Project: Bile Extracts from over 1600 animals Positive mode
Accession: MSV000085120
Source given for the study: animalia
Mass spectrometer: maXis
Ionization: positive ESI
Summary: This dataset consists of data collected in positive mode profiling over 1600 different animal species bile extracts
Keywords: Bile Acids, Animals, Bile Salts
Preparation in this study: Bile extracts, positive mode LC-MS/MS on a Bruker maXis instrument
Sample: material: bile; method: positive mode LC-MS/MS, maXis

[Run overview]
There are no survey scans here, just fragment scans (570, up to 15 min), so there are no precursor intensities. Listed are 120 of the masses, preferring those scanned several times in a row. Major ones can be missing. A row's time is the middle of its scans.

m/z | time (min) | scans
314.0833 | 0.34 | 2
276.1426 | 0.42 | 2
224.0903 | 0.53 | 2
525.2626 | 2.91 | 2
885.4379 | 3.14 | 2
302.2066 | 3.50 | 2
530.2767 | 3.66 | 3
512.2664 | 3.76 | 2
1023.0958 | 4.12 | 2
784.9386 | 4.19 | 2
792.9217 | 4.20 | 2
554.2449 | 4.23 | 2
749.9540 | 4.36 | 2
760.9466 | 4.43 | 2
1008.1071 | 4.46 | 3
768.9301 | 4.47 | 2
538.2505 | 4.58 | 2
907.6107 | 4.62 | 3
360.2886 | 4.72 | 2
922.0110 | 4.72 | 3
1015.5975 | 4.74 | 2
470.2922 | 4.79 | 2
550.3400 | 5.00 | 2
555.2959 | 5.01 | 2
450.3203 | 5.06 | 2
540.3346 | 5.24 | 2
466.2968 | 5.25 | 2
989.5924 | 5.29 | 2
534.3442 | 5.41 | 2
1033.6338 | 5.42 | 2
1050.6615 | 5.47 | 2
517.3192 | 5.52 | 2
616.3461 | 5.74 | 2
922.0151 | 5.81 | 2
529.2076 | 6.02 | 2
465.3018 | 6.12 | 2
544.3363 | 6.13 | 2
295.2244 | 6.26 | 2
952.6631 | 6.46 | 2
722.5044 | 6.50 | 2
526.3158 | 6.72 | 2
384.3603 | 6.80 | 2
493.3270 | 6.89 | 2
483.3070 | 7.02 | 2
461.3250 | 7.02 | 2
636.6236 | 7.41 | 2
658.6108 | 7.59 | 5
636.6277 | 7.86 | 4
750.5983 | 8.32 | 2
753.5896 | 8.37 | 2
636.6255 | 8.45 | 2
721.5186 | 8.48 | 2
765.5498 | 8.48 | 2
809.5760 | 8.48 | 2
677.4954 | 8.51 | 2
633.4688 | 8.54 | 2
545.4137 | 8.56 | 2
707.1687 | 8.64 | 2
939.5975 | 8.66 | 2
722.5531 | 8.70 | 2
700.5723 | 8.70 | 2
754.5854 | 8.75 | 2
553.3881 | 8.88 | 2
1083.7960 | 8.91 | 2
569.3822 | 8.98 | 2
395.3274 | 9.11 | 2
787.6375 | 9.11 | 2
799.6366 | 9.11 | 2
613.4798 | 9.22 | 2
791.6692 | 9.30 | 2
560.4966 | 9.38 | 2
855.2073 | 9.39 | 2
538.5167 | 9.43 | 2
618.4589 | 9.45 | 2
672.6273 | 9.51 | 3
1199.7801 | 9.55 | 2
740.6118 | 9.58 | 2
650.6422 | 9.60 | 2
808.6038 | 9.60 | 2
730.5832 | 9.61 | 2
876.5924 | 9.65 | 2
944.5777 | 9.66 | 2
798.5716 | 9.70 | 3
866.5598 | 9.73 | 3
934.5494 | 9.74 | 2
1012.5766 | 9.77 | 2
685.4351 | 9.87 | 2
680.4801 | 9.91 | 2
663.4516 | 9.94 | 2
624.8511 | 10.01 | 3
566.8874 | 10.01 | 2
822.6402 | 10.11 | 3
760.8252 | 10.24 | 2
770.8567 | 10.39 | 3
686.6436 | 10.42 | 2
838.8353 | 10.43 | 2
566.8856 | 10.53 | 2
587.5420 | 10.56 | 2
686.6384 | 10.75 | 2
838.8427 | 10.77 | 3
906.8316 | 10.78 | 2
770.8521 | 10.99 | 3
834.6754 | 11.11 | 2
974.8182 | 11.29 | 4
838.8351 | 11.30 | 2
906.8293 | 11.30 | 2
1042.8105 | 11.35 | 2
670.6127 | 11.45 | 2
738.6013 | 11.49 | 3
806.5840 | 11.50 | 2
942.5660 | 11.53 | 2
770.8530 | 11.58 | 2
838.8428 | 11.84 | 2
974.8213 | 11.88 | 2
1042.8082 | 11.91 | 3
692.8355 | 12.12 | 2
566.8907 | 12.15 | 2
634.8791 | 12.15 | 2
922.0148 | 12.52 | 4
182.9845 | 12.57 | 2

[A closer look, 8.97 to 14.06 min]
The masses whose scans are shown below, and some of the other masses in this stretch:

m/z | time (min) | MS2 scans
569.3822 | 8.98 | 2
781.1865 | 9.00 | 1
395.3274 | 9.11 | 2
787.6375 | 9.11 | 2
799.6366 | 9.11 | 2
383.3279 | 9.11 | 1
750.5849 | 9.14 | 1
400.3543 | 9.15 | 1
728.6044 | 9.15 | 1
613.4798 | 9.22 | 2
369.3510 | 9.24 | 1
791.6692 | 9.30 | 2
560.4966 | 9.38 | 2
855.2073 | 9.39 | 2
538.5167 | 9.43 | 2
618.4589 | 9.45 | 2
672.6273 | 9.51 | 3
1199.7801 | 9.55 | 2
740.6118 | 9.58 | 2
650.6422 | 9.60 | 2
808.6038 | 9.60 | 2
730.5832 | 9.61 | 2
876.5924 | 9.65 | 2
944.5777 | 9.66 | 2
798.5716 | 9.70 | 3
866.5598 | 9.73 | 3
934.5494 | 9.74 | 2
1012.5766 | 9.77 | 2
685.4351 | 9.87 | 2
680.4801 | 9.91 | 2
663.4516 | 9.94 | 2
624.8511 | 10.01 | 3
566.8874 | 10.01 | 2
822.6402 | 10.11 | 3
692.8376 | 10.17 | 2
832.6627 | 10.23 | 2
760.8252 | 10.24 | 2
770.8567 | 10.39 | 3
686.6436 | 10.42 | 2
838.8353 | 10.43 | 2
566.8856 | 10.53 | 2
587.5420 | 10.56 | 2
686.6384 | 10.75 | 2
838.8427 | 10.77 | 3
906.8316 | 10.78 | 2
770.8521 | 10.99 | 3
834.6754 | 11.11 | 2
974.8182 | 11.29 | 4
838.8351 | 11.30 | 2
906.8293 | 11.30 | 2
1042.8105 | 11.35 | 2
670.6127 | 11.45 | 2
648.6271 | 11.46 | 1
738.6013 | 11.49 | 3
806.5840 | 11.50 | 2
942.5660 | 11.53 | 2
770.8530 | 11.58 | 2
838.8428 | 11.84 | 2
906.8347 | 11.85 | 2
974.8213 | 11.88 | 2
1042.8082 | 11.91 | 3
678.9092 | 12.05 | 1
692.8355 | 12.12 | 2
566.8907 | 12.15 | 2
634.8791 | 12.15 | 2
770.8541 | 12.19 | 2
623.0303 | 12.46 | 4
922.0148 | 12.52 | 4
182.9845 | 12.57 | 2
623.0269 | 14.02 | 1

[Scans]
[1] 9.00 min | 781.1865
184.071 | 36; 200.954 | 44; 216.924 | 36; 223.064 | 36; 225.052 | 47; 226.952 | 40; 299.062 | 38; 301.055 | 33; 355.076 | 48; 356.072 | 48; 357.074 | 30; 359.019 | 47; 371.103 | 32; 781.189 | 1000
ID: Likely siloxane background ion. This scan alone may not settle the call. Confidence 0.93.

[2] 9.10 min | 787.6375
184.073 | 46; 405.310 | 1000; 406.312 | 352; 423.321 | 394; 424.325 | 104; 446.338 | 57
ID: Composition C54H84NaO2+; not identified further. Confidence 1.00. Class: Steroids and steroid derivatives.

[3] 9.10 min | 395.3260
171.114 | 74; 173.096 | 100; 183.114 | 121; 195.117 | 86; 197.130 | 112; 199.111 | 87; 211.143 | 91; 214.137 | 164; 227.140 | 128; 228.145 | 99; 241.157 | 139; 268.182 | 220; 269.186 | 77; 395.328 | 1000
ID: Composition C28H43O+; not identified further. Confidence 0.97. Class: Steroids and steroid derivatives. This scan alone may not settle the call.
Peak assignments: 395.328 = C28H43O+ (precursor); 241.157 = C17H21O+ (loss of C11H22); 199.111 = C14H15O+ (loss of C14H28); 197.130 = C15H17+ (loss of C13H26O); 195.117 = C15H15+; 173.096 = C12H13O+
Candidates for C28H42O [M+H]+, with the chance of each: CC(C)C(C)CCC(C)C1CCC2=C3C=CC4=CC(=O)CCC4(C)C3CCC21C, p=0.18; Cc1c2c(cc3c1CCC1(C)C3CCC1C(C)CCC(C)C(C)C)CCC(=O)C2, p=0.15; something else, p=0.67

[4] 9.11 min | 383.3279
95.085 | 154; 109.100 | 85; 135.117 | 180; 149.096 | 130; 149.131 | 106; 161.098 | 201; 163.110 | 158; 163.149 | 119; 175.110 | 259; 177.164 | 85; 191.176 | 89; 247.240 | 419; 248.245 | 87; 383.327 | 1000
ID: Level 2: C27H42O | [M+H]+ | CC(C)CCCC(C)C1CCC2C3=CC=C4CC(=O)CCC4(C)C3CCC21C Isomers are not excluded.
Peak assignments: 383.327 = C27H43O+ (precursor); 247.240 = C18H31+ (loss of C9H12O); 177.164 = C13H21+; 175.110 = C12H15O+; 163.149 = C12H19+; 163.110 = C11H15O+; 149.131 = C11H17+; 149.096 = C10H13O+; 135.117 = C10H15+; 109.100 = C8H13+; 95.085 = C7H11+

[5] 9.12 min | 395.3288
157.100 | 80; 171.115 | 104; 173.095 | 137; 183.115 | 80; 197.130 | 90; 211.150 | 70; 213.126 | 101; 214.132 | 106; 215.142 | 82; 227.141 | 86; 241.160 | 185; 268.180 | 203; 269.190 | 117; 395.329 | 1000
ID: Likely formula C28H42O ([M+H]+, ion C28H43O+). Confidence 0.72. Class: Steroids and steroid derivatives.
Peak assignments: 395.329 = C28H43O+ (precursor); 269.190 = C19H25O+ (loss of C9H18); 241.160 = C17H21O+ (loss of C11H22); 227.141 = C16H19O+ (loss of C12H24); 215.142 = C15H19O+ (loss of C13H24); 213.126 = C15H17O+ (loss of C13H26); 211.150 = C16H19+ (loss of C12H24O); 197.130 = C15H17+ (loss of C13H26O); 183.115 = C14H15+; 173.095 = C12H13O+; 171.115 = C13H15+; 157.100 = C12H13+
Candidates for C28H42O [M+H]+, with the chance of each: CC(C)C(C)CCC(C)C1CCC2=C3C=CC4=CC(=O)CCC4(C)C3CCC21C, p=0.20; Cc1c2c(cc3c1CCC1(C)C3CCC1C(C)CCC(C)C(C)C)CCC(=O)C2, p=0.17; something else, p=0.63

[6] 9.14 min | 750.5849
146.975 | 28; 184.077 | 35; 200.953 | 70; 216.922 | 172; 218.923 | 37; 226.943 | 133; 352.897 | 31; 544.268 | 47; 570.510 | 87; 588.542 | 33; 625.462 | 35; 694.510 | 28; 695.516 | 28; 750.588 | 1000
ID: Composition C42H81NNaO8+; not identified further. This ion alone may not settle the call.

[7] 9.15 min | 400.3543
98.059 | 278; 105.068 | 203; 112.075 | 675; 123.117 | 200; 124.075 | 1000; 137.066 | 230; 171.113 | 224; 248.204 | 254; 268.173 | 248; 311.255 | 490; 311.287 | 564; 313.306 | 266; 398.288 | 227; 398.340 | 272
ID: [M+H]+ of C27H45NO; a weak lead is Olesoxime, CC(C)CCCC(C)C1CCC2C3CCC4=CC(=NO)CCC4(C)C3CCC12C or something close to it.

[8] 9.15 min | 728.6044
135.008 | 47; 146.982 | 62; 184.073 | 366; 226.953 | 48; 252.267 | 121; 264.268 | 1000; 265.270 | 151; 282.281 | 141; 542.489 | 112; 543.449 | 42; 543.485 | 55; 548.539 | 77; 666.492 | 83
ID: Lipid: HexCer 18:1;O2/18:0 (C42H81NO8, [M+H]+). Double-bond positions are not determined.
Peak assignments: 548.539 = C36H70NO2+ (loss of C6H12O6); 282.281 = C18H36NO+; 264.268 = C18H34N+; 252.267 = C17H34N+

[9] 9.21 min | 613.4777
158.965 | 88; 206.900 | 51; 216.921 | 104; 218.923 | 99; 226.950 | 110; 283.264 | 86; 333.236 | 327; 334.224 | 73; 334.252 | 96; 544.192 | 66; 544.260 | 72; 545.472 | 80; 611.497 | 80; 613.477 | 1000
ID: Best ion formula, uncertain: C39H65O5+. This scan alone may not settle the call.

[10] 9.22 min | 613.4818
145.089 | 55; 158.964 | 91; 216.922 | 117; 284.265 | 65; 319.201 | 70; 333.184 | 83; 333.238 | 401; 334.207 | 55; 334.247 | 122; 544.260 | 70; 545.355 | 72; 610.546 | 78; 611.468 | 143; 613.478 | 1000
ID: Likely formula C39H64O5 ([M+H]+, ion C39H65O5+).

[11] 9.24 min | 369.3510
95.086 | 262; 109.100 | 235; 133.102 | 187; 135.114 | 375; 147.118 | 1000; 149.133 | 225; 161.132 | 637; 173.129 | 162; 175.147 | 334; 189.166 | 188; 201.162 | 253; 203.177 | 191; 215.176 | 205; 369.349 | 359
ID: Composition C27H45+; not identified further. Confidence 1.00. Class: Steroids and steroid derivatives.
Peak assignments: 369.349 = C27H45+ (precursor); 203.177 = C15H23+ (loss of C12H22); 201.162 = C15H21+ (loss of C12H24); 175.147 = C13H19+ (loss of C14H26); 161.132 = C12H17+; 149.133 = C11H17+; 133.102 = C10H13+; 109.100 = C8H13+; 95.086 = C7H11+

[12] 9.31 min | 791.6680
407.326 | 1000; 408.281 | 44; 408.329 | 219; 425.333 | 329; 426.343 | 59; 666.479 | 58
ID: Composition C54H88NaO2+; not identified further. Confidence 0.97.
Peak assignments: 425.333 = C27H46NaO2+

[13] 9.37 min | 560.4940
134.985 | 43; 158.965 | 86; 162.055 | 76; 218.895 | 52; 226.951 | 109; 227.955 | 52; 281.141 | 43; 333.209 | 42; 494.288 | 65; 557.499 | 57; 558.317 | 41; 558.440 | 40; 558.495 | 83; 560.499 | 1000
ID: Likely inorganic or metal-containing ion. This scan alone may not settle the call. Confidence 0.66.

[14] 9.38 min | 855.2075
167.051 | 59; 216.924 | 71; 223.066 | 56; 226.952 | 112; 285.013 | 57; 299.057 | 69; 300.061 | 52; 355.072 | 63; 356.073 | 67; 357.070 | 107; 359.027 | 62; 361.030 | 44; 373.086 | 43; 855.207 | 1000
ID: Best ion formula, uncertain: C42H40NaO18+. This scan alone may not settle the call. Confidence 0.76.

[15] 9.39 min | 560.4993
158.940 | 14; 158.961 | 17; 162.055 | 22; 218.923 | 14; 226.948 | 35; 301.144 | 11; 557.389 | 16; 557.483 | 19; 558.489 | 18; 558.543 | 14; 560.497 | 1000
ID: Likely inorganic or metal-containing ion. This scan alone may not settle the call. Confidence 0.75.

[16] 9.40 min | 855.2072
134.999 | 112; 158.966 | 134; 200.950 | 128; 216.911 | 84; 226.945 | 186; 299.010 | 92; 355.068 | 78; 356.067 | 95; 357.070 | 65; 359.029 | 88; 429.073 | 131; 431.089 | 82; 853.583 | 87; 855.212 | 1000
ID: Best ion formula, uncertain: C42H40NaO18+. This scan alone may not settle the call. Confidence 0.78.

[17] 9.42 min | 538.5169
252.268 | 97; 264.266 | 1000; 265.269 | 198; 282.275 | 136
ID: Cer 18:1;O2/16:0, C34H67NO3, [M+H]+; ceramide by its class-specific fragments. Double-bond positions are not determined.
Peak assignments: 264.266 = C18H34N+; 252.268 = C17H34N+

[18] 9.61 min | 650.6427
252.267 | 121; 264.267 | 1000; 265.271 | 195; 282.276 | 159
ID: Fragments are those of a ceramide. Mass fits Cer 18:1;O2/24:0, C42H83NO3, as [M+H]+.
Peak assignments: 282.276 = C18H36NO+; 264.267 = C18H34N+; 252.267 = C17H34N+

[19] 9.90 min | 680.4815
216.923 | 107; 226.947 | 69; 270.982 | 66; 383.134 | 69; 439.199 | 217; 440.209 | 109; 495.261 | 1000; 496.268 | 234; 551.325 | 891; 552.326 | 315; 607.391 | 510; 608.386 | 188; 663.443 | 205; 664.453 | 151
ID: Best ion formula, uncertain: C42H67NO4P+. Confidence 0.86. Class: Organic phosphoric acids and derivatives.
Peak assignments: 664.453 = C41H63NO4P+ (loss of CH4); 608.386 = C37H55NO4P+ (loss of C5H12); 607.391 = C38H56O4P+ (loss of C4H11N); 551.325 = C34H48O4P+ (loss of C8H19N); 495.261 = C30H40O4P+ (loss of C12H27N); 439.199 = C26H32O4P+

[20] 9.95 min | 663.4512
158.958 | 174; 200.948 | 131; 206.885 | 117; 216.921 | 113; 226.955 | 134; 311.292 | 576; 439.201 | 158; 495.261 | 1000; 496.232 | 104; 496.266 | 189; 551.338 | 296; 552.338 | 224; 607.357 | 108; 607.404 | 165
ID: Best ion formula, uncertain: C42H64O4P+.

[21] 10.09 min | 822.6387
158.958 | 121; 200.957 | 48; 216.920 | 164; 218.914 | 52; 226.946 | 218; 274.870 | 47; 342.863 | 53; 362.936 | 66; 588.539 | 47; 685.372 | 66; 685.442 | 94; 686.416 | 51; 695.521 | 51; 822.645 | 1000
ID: Best ion formula, uncertain: C46H89NNaO9+. This scan alone may not settle the call.

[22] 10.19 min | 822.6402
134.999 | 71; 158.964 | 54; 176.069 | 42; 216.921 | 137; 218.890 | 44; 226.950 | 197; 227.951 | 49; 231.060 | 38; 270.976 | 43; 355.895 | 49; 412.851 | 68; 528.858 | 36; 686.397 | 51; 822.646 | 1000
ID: Best ion formula, uncertain: C46H89NNaO9+. This ion alone may not settle the call.

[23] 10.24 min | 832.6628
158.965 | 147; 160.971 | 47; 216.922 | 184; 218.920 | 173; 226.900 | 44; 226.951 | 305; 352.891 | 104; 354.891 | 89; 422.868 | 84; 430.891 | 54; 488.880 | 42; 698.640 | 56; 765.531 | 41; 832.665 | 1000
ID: Composition C48H91NNaO8+; not identified further. This ion alone may not settle the call.

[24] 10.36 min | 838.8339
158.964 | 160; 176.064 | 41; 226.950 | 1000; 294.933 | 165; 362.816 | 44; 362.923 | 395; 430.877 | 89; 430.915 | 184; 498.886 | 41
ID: Likely salt cluster ion. Confidence 0.89.

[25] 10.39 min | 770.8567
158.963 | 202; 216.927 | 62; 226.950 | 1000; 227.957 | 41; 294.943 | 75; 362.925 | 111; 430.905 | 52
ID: Likely salt cluster ion. This scan alone may not settle the call. Confidence 0.88.

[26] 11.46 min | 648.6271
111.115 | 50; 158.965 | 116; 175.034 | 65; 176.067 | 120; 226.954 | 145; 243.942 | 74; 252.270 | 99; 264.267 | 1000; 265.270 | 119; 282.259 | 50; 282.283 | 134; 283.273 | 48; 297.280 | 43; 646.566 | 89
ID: Level 3: Cer 18:1;O2/24:1 | C42H81NO3 | [M+H]+.
Peak assignments: 297.280 = C19H37O2+; 264.267 = C18H34N+; 252.270 = C17H34N+; 111.115 = C8H15+

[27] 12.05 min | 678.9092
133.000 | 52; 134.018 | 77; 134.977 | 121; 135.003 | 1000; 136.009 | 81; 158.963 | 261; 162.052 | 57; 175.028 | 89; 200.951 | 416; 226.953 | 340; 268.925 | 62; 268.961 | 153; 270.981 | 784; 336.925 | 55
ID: Likely inorganic or metal-containing ion. Confidence 0.80.

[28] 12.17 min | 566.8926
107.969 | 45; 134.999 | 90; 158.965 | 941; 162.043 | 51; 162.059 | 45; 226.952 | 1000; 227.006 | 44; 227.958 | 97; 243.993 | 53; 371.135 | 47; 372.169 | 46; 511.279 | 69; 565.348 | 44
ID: Likely salt cluster ion. Confidence 0.80.

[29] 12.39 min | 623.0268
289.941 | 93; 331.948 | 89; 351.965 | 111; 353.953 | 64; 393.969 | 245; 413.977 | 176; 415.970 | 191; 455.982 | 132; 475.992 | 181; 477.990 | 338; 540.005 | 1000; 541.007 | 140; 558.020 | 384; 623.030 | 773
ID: Likely inorganic or metal-containing ion. This scan alone may not settle the call. Confidence 0.78.

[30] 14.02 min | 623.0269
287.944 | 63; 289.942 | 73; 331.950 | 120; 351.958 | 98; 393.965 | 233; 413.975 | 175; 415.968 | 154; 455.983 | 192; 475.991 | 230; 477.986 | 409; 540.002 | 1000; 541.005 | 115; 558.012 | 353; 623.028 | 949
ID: Likely inorganic or metal-containing ion. Confidence 0.80.

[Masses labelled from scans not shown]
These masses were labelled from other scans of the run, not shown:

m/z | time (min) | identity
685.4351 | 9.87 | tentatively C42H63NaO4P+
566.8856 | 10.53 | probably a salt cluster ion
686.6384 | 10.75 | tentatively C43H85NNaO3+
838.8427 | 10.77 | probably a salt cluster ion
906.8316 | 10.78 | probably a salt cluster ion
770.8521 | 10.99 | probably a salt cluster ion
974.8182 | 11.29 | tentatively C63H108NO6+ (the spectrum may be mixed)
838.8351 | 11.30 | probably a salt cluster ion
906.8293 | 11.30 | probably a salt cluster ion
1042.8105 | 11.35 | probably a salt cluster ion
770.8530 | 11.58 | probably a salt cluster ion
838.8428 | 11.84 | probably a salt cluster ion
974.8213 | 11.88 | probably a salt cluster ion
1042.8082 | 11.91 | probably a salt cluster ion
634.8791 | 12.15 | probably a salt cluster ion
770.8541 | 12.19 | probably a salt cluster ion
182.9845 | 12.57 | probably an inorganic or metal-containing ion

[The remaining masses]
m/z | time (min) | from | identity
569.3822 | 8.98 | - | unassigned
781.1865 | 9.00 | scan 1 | probably a siloxane background ion
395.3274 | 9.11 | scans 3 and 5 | probably C28H42O [M+H]+
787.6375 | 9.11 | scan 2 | C54H84NaO2+
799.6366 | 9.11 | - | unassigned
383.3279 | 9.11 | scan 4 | putatively CC(C)CCCC(C)C1CCC2C3=CC=C4CC(=O)CCC4(C)C3CCC21C, C27H42O [M+H]+
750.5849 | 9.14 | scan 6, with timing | probably [M+Na]+ of the molecule that gives 728.6044 (HexCer 18:1;O2/18:0)
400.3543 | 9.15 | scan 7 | tentatively Olesoxime or an isomer, C27H45NO [M+H]+
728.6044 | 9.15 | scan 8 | HexCer 18:1;O2/18:0, C42H81NO8 [M+H]+
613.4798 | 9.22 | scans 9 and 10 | probably C39H64O5 [M+H]+
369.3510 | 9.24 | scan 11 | C27H45+
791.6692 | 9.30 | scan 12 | C54H88NaO2+
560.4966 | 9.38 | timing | probably [M+Na]+ of the molecule that gives 538.5167 (Cer 18:1;O2/16:0)
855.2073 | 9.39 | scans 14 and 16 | tentatively C42H40NaO18+
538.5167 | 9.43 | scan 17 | Cer 18:1;O2/16:0, C34H67NO3 [M+H]+
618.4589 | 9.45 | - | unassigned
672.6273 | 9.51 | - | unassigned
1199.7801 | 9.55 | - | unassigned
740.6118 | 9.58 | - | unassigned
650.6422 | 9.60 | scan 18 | Cer 18:1;O2/24:0, C42H83NO3 [M+H]+
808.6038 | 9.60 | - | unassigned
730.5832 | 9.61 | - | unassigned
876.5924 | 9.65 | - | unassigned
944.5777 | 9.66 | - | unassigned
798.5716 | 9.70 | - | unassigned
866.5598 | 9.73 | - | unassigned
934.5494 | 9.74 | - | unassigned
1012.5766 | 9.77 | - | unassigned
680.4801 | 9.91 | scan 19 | tentatively C42H67NO4P+
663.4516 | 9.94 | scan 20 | tentatively C42H64O4P+
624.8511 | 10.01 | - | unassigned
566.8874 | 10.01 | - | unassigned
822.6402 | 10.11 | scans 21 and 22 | tentatively C46H89NNaO9+
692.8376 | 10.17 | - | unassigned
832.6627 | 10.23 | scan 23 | probably C48H91NNaO8+
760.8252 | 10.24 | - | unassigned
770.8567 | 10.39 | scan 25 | probably a salt cluster ion
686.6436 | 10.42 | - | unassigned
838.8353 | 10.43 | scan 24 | probably a salt cluster ion
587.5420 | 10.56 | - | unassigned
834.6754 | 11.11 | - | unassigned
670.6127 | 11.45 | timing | probably [M+Na]+ of the molecule that gives 648.6271 (Cer 18:1;O2/24:1)
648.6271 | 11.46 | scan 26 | Cer 18:1;O2/24:1, C42H81NO3 [M+H]+
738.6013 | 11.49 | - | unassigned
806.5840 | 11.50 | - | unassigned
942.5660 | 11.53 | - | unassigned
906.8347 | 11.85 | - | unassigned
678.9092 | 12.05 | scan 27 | probably an inorganic or metal-containing ion
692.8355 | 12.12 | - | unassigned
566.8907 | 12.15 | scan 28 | probably a salt cluster ion
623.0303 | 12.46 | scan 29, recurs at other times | probably an inorganic or metal-containing ion (perhaps background, or a peak's tail)
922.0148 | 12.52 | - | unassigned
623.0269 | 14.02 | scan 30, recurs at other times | probably an inorganic or metal-containing ion (perhaps background, or a peak's tail)

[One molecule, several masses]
- At 9.15 min, 2 masses probably come from one molecule, HexCer 18:1;O2/18:0 (C42H81NO8): 728.6044 [M+H]+ and 750.5849 [M+Na]+.
- At 9.43 min, 2 masses probably come from one molecule, Cer 18:1;O2/16:0 (C34H67NO3): 538.5167 [M+H]+ and 560.4966 [M+Na]+.
- At 11.46 min, 2 masses probably come from one molecule, Cer 18:1;O2/24:1 (C42H81NO3): 648.6271 [M+H]+ and 670.6127 [M+Na]+.